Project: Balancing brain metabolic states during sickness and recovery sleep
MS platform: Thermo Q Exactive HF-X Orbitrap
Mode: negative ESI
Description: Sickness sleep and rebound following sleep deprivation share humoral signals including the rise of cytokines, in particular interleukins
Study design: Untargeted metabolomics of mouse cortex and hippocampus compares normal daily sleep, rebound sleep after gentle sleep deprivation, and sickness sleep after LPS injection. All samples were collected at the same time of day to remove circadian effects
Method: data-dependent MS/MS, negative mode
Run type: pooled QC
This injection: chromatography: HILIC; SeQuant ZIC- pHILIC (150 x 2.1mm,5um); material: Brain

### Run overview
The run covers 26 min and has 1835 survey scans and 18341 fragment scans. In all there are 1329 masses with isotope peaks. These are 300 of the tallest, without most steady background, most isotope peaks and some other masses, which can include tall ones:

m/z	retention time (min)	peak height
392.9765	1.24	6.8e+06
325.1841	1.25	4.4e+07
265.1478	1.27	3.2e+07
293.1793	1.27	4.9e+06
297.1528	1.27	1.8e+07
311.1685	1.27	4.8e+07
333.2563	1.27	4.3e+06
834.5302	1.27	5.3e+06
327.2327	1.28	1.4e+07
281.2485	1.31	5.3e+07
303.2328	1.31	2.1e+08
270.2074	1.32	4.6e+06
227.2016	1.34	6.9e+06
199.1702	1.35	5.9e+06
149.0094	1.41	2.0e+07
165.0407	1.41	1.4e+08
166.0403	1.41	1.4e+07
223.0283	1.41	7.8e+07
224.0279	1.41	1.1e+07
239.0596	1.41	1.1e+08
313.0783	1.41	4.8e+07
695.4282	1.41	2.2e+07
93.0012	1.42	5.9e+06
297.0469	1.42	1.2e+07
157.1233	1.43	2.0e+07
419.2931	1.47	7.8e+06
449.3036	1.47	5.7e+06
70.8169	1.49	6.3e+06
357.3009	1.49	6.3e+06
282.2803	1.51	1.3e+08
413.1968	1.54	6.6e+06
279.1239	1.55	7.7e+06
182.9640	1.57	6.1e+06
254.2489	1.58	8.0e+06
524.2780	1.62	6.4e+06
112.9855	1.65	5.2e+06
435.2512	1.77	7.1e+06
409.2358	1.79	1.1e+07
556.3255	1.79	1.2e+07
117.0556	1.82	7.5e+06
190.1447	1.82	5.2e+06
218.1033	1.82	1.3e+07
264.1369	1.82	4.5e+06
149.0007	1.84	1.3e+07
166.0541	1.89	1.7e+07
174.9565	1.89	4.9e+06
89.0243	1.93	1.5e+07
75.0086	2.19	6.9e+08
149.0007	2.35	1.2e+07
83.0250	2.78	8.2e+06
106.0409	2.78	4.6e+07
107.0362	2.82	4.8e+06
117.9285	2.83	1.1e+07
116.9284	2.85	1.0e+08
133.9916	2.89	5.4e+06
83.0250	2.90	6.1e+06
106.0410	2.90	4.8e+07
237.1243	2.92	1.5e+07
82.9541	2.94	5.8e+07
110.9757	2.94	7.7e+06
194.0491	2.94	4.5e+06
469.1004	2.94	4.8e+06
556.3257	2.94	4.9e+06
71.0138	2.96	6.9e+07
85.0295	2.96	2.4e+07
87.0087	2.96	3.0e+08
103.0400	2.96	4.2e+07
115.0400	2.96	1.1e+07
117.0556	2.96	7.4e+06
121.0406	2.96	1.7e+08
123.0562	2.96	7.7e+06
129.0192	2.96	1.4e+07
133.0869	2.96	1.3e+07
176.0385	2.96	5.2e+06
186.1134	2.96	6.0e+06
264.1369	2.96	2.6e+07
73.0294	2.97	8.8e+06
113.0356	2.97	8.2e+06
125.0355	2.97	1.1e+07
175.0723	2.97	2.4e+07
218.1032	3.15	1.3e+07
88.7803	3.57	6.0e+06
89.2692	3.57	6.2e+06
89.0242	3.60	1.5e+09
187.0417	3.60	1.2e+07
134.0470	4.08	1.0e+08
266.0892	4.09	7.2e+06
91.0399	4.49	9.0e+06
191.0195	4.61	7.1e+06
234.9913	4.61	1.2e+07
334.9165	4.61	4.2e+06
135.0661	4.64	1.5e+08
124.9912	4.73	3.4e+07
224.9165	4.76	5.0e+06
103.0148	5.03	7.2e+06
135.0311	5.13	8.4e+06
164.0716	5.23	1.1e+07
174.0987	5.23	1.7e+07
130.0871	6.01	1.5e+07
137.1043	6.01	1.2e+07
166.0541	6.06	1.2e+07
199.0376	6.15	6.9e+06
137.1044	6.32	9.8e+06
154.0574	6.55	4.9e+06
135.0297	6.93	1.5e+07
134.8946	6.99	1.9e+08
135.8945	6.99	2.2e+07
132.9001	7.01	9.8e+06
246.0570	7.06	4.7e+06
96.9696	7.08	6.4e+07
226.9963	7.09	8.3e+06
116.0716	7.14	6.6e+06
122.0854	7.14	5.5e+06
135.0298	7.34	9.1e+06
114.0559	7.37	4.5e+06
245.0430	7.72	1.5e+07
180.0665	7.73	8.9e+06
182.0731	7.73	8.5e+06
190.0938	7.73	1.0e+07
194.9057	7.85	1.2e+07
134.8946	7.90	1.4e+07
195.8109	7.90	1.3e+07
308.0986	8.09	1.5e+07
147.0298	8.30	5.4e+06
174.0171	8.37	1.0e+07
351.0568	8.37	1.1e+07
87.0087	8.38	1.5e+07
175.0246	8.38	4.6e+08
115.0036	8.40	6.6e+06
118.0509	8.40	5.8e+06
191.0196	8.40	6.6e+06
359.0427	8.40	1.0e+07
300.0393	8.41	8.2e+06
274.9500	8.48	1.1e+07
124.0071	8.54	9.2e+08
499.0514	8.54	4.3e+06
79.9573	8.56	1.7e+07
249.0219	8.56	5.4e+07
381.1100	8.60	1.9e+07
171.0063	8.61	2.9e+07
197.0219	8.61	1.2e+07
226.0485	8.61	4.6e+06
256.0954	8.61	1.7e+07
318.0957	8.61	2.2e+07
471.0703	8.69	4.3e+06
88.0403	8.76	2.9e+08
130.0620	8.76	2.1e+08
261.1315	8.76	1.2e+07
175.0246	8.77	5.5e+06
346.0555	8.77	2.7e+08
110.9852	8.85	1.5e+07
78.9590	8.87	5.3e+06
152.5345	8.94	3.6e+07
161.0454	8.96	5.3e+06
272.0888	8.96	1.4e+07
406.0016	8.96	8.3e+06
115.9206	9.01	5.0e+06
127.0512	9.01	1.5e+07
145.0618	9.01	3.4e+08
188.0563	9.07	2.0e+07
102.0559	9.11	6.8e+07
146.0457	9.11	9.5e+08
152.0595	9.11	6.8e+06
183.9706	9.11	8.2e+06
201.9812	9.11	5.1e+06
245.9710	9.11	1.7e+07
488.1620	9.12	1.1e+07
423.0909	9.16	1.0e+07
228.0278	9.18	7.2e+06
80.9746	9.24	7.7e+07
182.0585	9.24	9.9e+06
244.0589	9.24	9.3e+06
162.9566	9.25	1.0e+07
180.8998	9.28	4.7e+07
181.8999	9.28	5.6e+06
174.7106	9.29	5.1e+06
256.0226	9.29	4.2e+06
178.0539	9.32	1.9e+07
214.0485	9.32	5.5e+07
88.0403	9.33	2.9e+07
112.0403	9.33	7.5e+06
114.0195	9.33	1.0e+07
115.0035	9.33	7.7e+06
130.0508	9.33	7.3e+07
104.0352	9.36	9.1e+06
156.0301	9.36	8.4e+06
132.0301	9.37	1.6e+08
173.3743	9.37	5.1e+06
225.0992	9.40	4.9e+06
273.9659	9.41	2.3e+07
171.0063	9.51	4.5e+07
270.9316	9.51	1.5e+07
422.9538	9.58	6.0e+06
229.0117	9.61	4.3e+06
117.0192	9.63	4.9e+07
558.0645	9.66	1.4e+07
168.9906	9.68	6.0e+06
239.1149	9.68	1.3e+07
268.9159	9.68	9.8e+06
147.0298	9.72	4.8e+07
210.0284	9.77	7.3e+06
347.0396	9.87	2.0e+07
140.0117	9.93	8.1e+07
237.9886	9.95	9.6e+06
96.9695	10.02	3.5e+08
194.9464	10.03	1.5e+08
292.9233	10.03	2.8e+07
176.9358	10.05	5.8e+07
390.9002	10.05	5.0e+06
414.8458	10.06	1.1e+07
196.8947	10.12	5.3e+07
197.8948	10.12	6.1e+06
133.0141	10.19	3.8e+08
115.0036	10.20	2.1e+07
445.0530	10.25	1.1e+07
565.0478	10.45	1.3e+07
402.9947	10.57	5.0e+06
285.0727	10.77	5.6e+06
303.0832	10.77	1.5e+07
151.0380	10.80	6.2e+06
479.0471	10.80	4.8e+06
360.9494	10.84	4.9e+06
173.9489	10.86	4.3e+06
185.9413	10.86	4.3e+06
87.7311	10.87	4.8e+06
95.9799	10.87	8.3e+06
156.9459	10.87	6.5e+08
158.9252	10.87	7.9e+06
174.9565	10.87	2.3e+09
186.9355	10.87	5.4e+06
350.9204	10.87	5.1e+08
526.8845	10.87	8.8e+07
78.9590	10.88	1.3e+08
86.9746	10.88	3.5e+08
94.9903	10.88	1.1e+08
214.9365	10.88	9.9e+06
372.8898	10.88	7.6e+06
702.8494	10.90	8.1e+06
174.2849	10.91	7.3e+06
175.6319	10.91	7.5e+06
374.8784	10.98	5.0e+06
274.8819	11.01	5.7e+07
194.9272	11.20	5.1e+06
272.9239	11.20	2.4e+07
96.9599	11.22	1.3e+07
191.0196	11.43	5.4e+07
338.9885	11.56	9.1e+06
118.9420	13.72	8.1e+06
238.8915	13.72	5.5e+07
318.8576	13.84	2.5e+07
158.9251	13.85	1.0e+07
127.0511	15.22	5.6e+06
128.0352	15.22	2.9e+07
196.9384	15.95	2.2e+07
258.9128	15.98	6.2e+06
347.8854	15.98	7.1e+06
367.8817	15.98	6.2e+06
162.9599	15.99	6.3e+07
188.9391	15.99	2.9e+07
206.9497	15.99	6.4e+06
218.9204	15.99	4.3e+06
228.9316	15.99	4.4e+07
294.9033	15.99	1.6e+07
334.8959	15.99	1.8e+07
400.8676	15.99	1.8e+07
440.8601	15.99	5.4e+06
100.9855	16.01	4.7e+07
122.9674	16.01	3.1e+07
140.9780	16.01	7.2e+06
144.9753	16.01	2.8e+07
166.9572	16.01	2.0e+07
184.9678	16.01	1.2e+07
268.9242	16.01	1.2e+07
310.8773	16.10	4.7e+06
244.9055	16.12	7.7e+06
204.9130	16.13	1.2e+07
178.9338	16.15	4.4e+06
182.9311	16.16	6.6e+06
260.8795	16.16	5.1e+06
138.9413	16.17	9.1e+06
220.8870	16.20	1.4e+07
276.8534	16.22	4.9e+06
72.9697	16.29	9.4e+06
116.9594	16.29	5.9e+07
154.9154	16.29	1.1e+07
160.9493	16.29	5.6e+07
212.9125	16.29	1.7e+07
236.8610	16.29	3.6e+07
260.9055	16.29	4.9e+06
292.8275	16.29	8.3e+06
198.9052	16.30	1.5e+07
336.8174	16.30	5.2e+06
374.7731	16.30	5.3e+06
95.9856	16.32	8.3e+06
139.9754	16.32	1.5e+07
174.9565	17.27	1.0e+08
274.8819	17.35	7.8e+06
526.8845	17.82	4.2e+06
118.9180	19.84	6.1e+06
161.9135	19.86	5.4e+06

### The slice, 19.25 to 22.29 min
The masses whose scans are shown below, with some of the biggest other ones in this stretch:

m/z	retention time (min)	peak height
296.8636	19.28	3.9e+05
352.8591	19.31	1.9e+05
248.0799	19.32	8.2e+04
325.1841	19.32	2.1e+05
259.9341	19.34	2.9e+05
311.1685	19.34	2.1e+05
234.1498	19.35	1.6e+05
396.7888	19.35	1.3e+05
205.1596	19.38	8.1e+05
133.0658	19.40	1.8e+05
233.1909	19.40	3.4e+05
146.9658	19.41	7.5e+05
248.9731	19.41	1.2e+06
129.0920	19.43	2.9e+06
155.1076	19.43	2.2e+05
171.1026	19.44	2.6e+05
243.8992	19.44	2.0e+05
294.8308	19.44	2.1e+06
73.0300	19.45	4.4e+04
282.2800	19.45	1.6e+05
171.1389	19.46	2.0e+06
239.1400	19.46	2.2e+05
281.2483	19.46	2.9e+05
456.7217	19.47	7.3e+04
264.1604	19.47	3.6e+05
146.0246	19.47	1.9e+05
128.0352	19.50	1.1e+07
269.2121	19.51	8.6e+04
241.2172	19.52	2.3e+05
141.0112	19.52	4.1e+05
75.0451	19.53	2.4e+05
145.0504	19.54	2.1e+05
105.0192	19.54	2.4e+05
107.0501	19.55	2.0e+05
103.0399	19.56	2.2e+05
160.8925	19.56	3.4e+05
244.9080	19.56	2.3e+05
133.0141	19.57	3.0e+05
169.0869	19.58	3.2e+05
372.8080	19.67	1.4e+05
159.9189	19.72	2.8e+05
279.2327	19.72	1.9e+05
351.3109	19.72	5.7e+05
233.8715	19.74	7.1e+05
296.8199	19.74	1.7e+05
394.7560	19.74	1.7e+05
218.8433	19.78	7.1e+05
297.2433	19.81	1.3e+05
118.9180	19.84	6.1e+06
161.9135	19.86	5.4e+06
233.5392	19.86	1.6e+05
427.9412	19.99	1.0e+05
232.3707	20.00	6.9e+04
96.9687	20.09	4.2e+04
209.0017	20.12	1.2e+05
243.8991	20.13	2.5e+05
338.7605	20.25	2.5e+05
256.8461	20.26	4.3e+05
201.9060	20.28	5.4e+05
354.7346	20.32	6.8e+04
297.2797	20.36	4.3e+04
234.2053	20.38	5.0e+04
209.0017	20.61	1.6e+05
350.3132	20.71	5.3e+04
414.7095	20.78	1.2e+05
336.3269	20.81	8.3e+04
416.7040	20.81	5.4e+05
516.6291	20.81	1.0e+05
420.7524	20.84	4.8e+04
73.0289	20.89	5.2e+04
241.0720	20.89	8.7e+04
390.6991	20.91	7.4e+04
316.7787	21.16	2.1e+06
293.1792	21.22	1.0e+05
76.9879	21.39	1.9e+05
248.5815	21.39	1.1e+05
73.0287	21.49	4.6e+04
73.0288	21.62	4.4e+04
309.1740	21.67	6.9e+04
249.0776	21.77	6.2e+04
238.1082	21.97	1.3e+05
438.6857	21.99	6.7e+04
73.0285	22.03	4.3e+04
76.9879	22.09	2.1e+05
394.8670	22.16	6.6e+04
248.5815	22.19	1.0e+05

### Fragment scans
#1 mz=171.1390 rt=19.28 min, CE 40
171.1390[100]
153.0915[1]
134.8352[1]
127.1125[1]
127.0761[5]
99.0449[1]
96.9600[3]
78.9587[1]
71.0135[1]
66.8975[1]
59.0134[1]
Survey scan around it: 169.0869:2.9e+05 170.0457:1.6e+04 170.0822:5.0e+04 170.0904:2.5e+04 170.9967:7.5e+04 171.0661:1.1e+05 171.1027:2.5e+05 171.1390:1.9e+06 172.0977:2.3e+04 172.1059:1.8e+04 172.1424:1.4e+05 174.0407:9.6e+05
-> Ion C10H19O2-, likely [M-H]- of C10H20O2; structure open. Estimated probability 0.97.
Assigned peaks:
- 171.1390 = precursor
- 127.1125 = C8H15O-
- 127.0761 = C7H11O2-
- 99.0449 = C5H7O2-
- 71.0135 = C3H3O2-
- 59.0134 = C2H3O2-

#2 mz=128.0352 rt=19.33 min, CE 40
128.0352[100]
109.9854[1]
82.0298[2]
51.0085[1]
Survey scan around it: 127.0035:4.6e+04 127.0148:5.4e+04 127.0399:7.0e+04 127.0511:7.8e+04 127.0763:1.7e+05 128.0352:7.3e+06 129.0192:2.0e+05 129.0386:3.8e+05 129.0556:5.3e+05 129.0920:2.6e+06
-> Composition C5H6NO3-; not identified further. Estimated probability 1.00.
Assigned peaks:
- 128.0352 = precursor
- 82.0298 = C4H4NO-

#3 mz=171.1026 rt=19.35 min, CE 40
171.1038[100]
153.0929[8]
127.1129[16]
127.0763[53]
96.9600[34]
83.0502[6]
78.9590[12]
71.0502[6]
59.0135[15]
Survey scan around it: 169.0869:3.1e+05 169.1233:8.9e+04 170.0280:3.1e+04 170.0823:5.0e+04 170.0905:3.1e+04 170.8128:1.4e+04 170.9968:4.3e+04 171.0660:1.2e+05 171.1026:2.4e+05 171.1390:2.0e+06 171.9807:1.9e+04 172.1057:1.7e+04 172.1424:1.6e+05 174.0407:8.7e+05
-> Composition C9H15O3-; not identified further. Estimated probability 0.99.
Assigned peaks:
- 171.1038 = precursor
- 153.0929 = C9H13O2-
- 127.1129 = C8H15O-
- 127.0763 = C7H11O2-
- 83.0502 = C5H7O-
- 71.0502 = C4H7O-
- 59.0135 = C2H3O2-

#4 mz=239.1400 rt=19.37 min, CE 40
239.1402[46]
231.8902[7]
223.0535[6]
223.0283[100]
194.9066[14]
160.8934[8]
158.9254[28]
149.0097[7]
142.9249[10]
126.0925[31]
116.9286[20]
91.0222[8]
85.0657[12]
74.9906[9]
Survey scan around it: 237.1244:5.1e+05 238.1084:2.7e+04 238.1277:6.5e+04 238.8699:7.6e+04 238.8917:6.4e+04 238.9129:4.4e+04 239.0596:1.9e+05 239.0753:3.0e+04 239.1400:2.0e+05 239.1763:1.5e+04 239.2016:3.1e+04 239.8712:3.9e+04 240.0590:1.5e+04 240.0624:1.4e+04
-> Low-mass fragments fit 126.0925 C7H12NO-, 85.0657 C5H9O-. The spectrum may be mixed.

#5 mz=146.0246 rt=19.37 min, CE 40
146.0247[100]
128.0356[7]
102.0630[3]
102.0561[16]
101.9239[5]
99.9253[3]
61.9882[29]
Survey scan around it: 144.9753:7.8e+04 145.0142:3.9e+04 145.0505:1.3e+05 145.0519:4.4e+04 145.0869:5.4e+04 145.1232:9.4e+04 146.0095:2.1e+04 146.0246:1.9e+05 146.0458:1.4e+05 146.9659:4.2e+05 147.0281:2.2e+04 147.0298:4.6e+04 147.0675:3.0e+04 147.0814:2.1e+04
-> Not annotated.

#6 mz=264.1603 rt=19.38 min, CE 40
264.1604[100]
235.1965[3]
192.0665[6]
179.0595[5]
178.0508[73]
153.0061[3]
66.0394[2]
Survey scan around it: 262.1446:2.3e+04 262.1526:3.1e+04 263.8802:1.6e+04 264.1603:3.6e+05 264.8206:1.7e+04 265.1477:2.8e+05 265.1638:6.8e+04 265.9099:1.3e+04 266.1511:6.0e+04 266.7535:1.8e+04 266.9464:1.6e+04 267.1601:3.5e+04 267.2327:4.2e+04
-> Ion C15H22NO3-, likely [M-H]- of C15H23NO3; structure open. Estimated probability 0.99.
Assigned peaks:
- 264.1604 = precursor
- 192.0665 = C10H10NO3-
- 178.0508 = C9H8NO3-

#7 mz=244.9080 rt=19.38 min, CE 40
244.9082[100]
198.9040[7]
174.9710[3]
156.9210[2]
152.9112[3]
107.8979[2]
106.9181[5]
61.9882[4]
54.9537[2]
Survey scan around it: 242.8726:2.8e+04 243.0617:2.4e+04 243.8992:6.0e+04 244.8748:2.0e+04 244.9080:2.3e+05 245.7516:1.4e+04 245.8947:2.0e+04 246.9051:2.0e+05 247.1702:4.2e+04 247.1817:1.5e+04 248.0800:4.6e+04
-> Reads as inorganic or metal-containing ion. Estimated probability 0.80.

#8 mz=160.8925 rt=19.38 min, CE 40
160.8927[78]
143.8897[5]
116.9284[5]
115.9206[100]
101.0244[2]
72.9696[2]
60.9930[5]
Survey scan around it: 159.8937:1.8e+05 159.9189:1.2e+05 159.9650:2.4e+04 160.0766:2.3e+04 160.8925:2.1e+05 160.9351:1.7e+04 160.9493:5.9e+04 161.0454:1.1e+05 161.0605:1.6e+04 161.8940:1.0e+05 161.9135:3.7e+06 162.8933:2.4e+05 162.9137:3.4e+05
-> Reads as inorganic or metal-containing ion. Estimated probability 0.80.

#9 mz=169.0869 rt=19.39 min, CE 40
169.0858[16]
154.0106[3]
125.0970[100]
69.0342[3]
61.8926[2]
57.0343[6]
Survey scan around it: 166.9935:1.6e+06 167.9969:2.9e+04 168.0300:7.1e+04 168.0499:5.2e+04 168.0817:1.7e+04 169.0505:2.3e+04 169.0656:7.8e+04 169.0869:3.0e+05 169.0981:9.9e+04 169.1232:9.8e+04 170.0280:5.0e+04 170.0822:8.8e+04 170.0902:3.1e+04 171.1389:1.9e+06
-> Ion C9H13O3-, likely [M-H]- of C9H14O3; structure open. Estimated probability 0.93.
Assigned peaks:
- 169.0858 = precursor
- 125.0970 = C8H13O-
- 57.0343 = C3H5O-
Structure candidates for C9H14O3 [M-H]-, most likely first:
- CC(=O)C1CC(C(=O)O)C1(C)C: 0.07
- 2,2-dimethyl-4-oxocyclohexane-1-carboxylic acid, CC1(C)CC(=O)CCC1C(=O)O: 0.06
- 2,2-dimethyl-5-oxocyclohexane-1-carboxylic acid, CC1(C)CCC(=O)CC1C(=O)O: 0.06
- other: 0.81

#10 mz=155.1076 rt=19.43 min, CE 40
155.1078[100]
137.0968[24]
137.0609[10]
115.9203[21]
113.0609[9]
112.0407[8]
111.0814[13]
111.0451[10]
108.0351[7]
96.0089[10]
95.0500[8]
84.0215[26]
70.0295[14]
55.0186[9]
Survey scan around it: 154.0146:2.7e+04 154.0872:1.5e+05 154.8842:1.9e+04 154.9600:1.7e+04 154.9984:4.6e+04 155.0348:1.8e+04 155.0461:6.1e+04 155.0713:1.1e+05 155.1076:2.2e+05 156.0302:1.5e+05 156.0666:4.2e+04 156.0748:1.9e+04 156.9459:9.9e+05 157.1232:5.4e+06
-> Ion C9H15O2-, likely [M-H]- of C9H16O2; structure open. Estimated probability 0.96.
Assigned peaks:
- 155.1078 = precursor
- 137.0968 = C9H13O-
- 113.0609 = C6H9O2-
- 111.0814 = C7H11O-
- 111.0451 = C6H7O2-
- 95.0500 = C6H7O-
- 55.0186 = C3H3O-

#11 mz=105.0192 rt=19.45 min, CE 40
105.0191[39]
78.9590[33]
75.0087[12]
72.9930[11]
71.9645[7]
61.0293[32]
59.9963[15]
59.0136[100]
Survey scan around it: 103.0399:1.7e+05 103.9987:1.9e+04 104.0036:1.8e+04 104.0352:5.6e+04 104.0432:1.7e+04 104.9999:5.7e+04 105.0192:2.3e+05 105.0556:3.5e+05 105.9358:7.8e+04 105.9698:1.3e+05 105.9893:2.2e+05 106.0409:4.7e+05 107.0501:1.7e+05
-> Composition C3H5O4-; not identified further. Estimated probability 0.99.
Assigned peaks:
- 105.0191 = precursor
- 75.0087 = C2H3O3-
- 72.9930 = C2HO3-
- 61.0293 = C2H5O2-
- 59.0136 = C2H3O2-

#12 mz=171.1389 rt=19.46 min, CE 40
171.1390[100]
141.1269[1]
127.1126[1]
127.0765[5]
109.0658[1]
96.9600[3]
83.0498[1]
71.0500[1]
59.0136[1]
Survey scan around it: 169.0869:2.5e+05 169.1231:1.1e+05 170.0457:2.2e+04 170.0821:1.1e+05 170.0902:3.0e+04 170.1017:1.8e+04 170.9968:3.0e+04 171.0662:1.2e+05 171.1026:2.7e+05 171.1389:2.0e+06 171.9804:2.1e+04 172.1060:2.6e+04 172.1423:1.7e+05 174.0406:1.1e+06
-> Ion C10H19O2-, likely [M-H]- of C10H20O2; structure open. Estimated probability 0.96.
Assigned peaks:
- 171.1390 = precursor
- 127.1126 = C8H15O-
- 127.0765 = C7H11O2-
- 109.0658 = C7H9O-
- 83.0498 = C5H7O-
- 71.0500 = C4H7O-
- 59.0136 = C2H3O2-

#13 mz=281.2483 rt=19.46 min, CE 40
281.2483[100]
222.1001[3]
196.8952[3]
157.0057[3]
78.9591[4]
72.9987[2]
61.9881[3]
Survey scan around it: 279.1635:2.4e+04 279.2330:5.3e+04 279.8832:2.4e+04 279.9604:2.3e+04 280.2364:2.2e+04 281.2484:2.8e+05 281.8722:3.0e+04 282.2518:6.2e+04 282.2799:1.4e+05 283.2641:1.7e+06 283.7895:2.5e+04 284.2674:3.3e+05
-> Best ion formula, uncertain: C18H33O2-.

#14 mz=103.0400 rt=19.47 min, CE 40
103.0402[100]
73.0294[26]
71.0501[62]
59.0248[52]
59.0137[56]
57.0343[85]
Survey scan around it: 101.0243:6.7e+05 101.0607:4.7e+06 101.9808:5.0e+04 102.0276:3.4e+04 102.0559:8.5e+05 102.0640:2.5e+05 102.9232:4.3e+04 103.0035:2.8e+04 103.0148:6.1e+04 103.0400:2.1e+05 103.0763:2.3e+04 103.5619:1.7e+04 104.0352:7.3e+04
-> Composition C4H7O3-; not identified further. Estimated probability 1.00.
Assigned peaks:
- 103.0402 = precursor
- 73.0294 = C3H5O2-
- 59.0137 = C2H3O2-
- 57.0343 = C3H5O-

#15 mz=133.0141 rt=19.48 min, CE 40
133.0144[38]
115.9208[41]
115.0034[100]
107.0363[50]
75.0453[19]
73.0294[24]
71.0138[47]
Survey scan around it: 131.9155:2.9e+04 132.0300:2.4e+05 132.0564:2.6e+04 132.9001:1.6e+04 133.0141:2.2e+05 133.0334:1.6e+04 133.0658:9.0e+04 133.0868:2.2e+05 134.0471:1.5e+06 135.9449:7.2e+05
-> Composition C4H5O5-; not identified further. Estimated probability 1.00.
Assigned peaks:
- 133.0144 = precursor
- 115.0034 = C4H3O4-
- 71.0138 = C3H3O2-

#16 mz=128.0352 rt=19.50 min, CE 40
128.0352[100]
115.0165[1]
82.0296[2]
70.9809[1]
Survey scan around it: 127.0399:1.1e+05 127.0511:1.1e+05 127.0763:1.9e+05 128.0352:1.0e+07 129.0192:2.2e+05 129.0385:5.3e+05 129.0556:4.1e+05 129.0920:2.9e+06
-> Composition C5H6NO3-; not identified further. Estimated probability 1.00.
Assigned peaks:
- 128.0352 = precursor
- 82.0296 = C4H4NO-

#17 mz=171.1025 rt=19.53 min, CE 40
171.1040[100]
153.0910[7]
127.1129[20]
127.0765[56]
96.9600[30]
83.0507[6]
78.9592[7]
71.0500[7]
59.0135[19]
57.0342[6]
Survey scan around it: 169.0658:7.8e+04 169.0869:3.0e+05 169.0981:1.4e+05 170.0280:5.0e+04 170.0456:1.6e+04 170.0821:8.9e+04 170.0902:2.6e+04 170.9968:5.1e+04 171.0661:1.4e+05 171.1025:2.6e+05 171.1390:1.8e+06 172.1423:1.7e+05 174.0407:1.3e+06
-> Composition C9H15O3-; not identified further. Estimated probability 0.99.
Assigned peaks:
- 171.1040 = precursor
- 153.0910 = C9H13O2-
- 127.1129 = C8H15O-
- 127.0765 = C7H11O2-
- 83.0507 = C5H7O-
- 71.0500 = C4H7O-
- 59.0135 = C2H3O2-
- 57.0342 = C3H5O-

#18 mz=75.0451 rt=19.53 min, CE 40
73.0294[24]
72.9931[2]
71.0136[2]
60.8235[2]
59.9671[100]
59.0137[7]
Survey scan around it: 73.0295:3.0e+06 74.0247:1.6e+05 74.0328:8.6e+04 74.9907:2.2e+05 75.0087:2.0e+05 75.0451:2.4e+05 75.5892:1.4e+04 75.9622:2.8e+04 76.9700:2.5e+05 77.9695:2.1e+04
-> Ion C3H7O2-, likely [M-H]- of C3H8O2; structure open. The spectrum may be mixed.

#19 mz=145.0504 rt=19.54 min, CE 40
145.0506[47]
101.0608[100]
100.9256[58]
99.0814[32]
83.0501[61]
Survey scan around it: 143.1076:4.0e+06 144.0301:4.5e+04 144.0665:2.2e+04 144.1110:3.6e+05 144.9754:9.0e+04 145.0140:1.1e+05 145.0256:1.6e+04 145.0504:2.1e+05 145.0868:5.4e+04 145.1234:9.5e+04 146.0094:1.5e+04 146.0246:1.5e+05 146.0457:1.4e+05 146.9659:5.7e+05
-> Composition C6H9O4-; not identified further. Estimated probability 1.00. Likely class: Fatty Acyls.
Assigned peaks:
- 145.0506 = precursor
- 101.0608 = C5H9O2-
- 83.0501 = C5H7O-

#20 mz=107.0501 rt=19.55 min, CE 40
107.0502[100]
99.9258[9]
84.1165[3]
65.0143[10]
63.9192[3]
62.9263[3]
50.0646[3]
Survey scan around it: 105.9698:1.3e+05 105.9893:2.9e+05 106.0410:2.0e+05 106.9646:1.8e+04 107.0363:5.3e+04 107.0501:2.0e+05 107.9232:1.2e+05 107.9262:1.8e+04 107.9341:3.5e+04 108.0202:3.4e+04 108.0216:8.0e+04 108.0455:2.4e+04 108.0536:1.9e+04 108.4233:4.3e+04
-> Best ion formula, uncertain: C7H7O-.

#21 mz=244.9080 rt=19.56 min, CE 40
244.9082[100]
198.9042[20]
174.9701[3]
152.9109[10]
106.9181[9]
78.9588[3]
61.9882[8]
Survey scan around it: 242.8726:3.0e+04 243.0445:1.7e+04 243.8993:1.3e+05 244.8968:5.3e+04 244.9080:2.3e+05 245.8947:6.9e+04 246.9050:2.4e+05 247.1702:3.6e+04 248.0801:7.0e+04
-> Reads as inorganic or metal-containing ion. Estimated probability 0.80.

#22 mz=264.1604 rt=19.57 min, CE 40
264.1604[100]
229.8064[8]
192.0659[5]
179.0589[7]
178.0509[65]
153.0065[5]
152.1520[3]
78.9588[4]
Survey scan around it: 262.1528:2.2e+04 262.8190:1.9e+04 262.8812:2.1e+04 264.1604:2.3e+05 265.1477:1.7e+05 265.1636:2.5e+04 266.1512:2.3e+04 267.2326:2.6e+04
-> Ion C15H22NO3-, likely [M-H]- of C15H23NO3; structure open. Estimated probability 0.97.
Assigned peaks:
- 264.1604 = precursor
- 192.0659 = C10H10NO3-
- 179.0589 = C9H9NO3-•
- 178.0509 = C9H8NO3-

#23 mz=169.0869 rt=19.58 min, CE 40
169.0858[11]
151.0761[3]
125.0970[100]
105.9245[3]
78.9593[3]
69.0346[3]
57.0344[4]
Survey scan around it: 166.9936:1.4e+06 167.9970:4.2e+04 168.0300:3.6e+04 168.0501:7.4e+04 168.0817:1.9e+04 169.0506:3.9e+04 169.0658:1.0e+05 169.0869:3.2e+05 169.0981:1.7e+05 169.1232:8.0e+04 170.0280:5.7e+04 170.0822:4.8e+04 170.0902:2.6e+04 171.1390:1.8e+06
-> Ion C9H13O3-, likely [M-H]- of C9H14O3; structure open. Estimated probability 0.93.
Assigned peaks:
- 169.0858 = precursor
- 125.0970 = C8H13O-
- 57.0344 = C3H5O-

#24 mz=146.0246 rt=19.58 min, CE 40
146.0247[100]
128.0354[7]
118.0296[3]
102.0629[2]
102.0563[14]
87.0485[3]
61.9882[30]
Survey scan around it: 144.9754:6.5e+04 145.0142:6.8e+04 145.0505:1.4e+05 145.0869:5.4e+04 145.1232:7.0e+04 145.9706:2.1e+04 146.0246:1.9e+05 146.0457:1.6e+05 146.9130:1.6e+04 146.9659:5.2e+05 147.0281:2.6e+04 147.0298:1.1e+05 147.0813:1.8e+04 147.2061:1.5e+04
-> Precursor loses CO to 118.0296.

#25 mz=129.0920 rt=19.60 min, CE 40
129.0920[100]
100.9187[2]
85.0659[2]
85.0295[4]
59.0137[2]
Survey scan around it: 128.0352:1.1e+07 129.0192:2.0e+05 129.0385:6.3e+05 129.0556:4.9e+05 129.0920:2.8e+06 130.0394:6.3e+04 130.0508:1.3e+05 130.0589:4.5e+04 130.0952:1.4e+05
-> Ion C7H13O2-, likely [M-H]- of C7H14O2; structure open. Estimated probability 0.80.
Assigned peaks:
- 129.0920 = precursor
- 85.0659 = C5H9O-
- 85.0295 = C4H5O2-
- 59.0137 = C2H3O2-
Structure candidates for C7H14O2 [M-H]-, most likely first:
- 2-ethyl-3-methylbutanoic acid, CCC(C(=O)O)C(C)C: 0.12
- 2-Ethyl-2-methylbutanoic acid, CCC(C)(CC)C(=O)O: 0.05
- 4-methylhex-1-ene-2,3-diol, C=C(O)C(O)C(C)CC: 0.04
- other: 0.79

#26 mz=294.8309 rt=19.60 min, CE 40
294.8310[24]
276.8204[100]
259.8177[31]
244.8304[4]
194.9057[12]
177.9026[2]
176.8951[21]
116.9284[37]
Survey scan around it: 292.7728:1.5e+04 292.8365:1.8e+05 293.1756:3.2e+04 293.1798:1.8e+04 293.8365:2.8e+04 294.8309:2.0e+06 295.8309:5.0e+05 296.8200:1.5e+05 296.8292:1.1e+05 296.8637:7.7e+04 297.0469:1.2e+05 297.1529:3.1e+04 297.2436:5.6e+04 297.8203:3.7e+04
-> Reads as inorganic or metal-containing ion. Estimated probability 0.80.

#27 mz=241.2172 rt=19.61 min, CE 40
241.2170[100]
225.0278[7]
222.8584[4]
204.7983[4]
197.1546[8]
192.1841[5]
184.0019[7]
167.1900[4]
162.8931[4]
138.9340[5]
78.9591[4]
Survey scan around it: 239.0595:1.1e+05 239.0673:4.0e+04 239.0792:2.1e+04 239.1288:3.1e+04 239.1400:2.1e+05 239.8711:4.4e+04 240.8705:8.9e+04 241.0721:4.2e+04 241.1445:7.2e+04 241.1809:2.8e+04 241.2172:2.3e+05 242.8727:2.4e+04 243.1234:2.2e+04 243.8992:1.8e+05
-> Ion C15H29O2-, likely [M-H]- of C15H30O2; structure open. The spectrum may be mixed.

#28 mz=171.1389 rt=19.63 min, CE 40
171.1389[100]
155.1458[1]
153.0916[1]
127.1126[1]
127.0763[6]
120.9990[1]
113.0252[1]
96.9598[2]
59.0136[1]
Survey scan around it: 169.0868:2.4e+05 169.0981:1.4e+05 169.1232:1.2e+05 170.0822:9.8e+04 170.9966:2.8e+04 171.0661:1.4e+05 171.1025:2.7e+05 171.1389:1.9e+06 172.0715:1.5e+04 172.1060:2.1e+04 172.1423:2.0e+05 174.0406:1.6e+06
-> Ion C10H19O2-, likely [M-H]- of C10H20O2; structure open. Estimated probability 0.95.
Assigned peaks:
- 171.1389 = precursor
- 127.1126 = C8H15O-
- 127.0763 = C7H11O2-
- 59.0136 = C2H3O2-

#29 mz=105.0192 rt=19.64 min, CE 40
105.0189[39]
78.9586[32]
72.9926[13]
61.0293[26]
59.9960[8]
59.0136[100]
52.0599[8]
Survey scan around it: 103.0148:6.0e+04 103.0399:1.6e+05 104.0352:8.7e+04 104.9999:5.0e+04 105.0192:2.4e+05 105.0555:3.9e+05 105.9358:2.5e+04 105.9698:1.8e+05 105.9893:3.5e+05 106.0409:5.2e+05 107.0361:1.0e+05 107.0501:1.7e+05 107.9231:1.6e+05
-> Composition C3H5O4-; not identified further. Estimated probability 1.00.
Assigned peaks:
- 105.0189 = precursor
- 72.9926 = C2HO3-
- 61.0293 = C2H5O2-
- 59.0136 = C2H3O2-

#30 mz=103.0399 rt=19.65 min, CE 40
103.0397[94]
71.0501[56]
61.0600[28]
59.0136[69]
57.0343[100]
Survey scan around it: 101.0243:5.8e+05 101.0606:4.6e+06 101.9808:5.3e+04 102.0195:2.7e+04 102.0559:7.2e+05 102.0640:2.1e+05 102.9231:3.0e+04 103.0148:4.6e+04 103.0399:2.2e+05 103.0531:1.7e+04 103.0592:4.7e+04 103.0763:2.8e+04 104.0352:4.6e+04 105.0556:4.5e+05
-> Composition C4H7O3-; not identified further. Estimated probability 1.00.
Assigned peaks:
- 103.0397 = precursor
- 59.0136 = C2H3O2-
- 57.0343 = C3H5O-

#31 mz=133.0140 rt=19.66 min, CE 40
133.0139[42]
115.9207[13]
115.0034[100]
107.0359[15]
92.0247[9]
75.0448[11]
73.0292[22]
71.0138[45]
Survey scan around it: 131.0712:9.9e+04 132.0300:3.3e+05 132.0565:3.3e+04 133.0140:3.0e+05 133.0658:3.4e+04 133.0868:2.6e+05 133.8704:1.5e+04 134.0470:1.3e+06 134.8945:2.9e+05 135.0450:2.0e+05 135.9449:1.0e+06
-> Composition C4H5O5-; not identified further. Estimated probability 1.00.
Assigned peaks:
- 133.0139 = precursor
- 115.0034 = C4H3O4-
- 71.0138 = C3H3O2-

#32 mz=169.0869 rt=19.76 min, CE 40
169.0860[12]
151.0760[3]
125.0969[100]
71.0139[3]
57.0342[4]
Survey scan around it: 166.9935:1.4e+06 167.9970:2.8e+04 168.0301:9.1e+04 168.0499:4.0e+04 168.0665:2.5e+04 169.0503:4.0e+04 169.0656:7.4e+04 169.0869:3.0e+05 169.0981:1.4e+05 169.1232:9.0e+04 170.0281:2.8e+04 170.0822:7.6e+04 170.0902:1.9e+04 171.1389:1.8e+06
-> Ion C9H13O3-, likely [M-H]- of C9H14O3; structure open. Estimated probability 0.97.
Assigned peaks:
- 169.0860 = precursor
- 125.0969 = C8H13O-
Structure candidates for C9H14O3 [M-H]-, most likely first:
- CC(=O)C1CC(C(=O)O)C1(C)C: 0.07
- 2,2-dimethyl-4-oxocyclohexane-1-carboxylic acid, CC1(C)CC(=O)CCC1C(=O)O: 0.07
- 3,3-dimethyl-4-oxocyclohexane-1-carboxylic acid, CC1(C)CC(C(=O)O)CCC1=O: 0.05
- 2,2-dimethyl-5-oxocyclohexane-1-carboxylic acid, CC1(C)CCC(=O)CC1C(=O)O: 0.04
- 1-methyl-2-oxabicyclo[2.2.2]octane-3-carboxylic acid, CC12CCC(CC1)C(C(=O)O)O2: 0.03
- other: 0.74

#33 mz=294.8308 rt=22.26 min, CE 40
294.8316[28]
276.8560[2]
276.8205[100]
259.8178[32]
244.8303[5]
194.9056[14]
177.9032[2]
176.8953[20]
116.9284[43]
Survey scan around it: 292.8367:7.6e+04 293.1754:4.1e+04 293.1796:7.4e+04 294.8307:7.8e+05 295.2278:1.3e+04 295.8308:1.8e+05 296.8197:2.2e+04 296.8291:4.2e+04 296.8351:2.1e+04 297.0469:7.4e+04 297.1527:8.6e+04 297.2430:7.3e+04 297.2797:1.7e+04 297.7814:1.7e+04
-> Reads as inorganic or metal-containing ion. Estimated probability 0.80.

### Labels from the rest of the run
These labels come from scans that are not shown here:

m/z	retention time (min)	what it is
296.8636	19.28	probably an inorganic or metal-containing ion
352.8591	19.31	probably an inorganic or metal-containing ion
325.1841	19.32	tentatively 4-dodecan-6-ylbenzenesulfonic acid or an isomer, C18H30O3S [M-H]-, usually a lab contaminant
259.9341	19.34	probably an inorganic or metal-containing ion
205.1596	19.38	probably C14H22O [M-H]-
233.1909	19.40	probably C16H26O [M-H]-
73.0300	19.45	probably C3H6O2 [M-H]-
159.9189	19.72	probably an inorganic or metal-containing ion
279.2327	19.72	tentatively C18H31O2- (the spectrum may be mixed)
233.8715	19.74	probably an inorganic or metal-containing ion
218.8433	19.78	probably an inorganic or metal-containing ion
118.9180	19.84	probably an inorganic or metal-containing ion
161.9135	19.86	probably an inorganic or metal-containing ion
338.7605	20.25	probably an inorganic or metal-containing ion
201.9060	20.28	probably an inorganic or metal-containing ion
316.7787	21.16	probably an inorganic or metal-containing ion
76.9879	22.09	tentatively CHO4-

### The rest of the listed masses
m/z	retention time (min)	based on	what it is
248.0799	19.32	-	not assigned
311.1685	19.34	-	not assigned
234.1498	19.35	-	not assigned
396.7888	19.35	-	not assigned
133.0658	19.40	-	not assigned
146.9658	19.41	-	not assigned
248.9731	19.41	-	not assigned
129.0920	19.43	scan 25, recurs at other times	probably C7H14O2 [M-H]- (perhaps background, or a peak's tail)
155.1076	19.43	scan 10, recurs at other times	probably C9H16O2 [M-H]- (perhaps background, or a peak's tail)
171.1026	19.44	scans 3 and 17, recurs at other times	C9H15O3- (perhaps background, or a peak's tail)
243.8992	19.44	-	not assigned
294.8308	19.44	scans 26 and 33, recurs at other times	probably an inorganic or metal-containing ion (perhaps background, or a peak's tail)
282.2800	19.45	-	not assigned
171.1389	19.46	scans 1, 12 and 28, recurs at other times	probably C10H20O2 [M-H]- (perhaps background, or a peak's tail)
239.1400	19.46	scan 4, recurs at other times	not assigned (perhaps background, or a peak's tail)
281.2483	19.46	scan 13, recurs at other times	tentatively C18H33O2- (perhaps background, or a peak's tail)
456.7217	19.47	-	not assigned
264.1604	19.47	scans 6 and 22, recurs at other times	probably C15H23NO3 [M-H]- (perhaps background, or a peak's tail)
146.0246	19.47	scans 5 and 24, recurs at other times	not assigned (perhaps background, or a peak's tail)
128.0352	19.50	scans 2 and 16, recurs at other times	C5H6NO3- (perhaps background, or a peak's tail)
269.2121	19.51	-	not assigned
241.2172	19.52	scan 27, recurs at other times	probably C15H30O2 [M-H]- (the spectrum may be mixed) (perhaps background, or a peak's tail)
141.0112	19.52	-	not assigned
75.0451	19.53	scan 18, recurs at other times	probably C3H8O2 [M-H]- (the spectrum may be mixed) (perhaps background, or a peak's tail)
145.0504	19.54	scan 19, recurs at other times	C6H9O4- (perhaps background, or a peak's tail)
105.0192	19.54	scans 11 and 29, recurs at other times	C3H5O4- (perhaps background, or a peak's tail)
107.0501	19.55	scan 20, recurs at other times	tentatively C7H7O- (perhaps background, or a peak's tail)
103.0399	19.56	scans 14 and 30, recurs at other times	C4H7O3- (perhaps background, or a peak's tail)
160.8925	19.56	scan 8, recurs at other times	probably an inorganic or metal-containing ion (perhaps background, or a peak's tail)
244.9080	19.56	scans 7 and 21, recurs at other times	probably an inorganic or metal-containing ion (perhaps background, or a peak's tail)
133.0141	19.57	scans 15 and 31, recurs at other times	C4H5O5- (perhaps background, or a peak's tail)
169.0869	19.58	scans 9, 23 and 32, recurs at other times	probably C9H14O3 [M-H]- (perhaps background, or a peak's tail)
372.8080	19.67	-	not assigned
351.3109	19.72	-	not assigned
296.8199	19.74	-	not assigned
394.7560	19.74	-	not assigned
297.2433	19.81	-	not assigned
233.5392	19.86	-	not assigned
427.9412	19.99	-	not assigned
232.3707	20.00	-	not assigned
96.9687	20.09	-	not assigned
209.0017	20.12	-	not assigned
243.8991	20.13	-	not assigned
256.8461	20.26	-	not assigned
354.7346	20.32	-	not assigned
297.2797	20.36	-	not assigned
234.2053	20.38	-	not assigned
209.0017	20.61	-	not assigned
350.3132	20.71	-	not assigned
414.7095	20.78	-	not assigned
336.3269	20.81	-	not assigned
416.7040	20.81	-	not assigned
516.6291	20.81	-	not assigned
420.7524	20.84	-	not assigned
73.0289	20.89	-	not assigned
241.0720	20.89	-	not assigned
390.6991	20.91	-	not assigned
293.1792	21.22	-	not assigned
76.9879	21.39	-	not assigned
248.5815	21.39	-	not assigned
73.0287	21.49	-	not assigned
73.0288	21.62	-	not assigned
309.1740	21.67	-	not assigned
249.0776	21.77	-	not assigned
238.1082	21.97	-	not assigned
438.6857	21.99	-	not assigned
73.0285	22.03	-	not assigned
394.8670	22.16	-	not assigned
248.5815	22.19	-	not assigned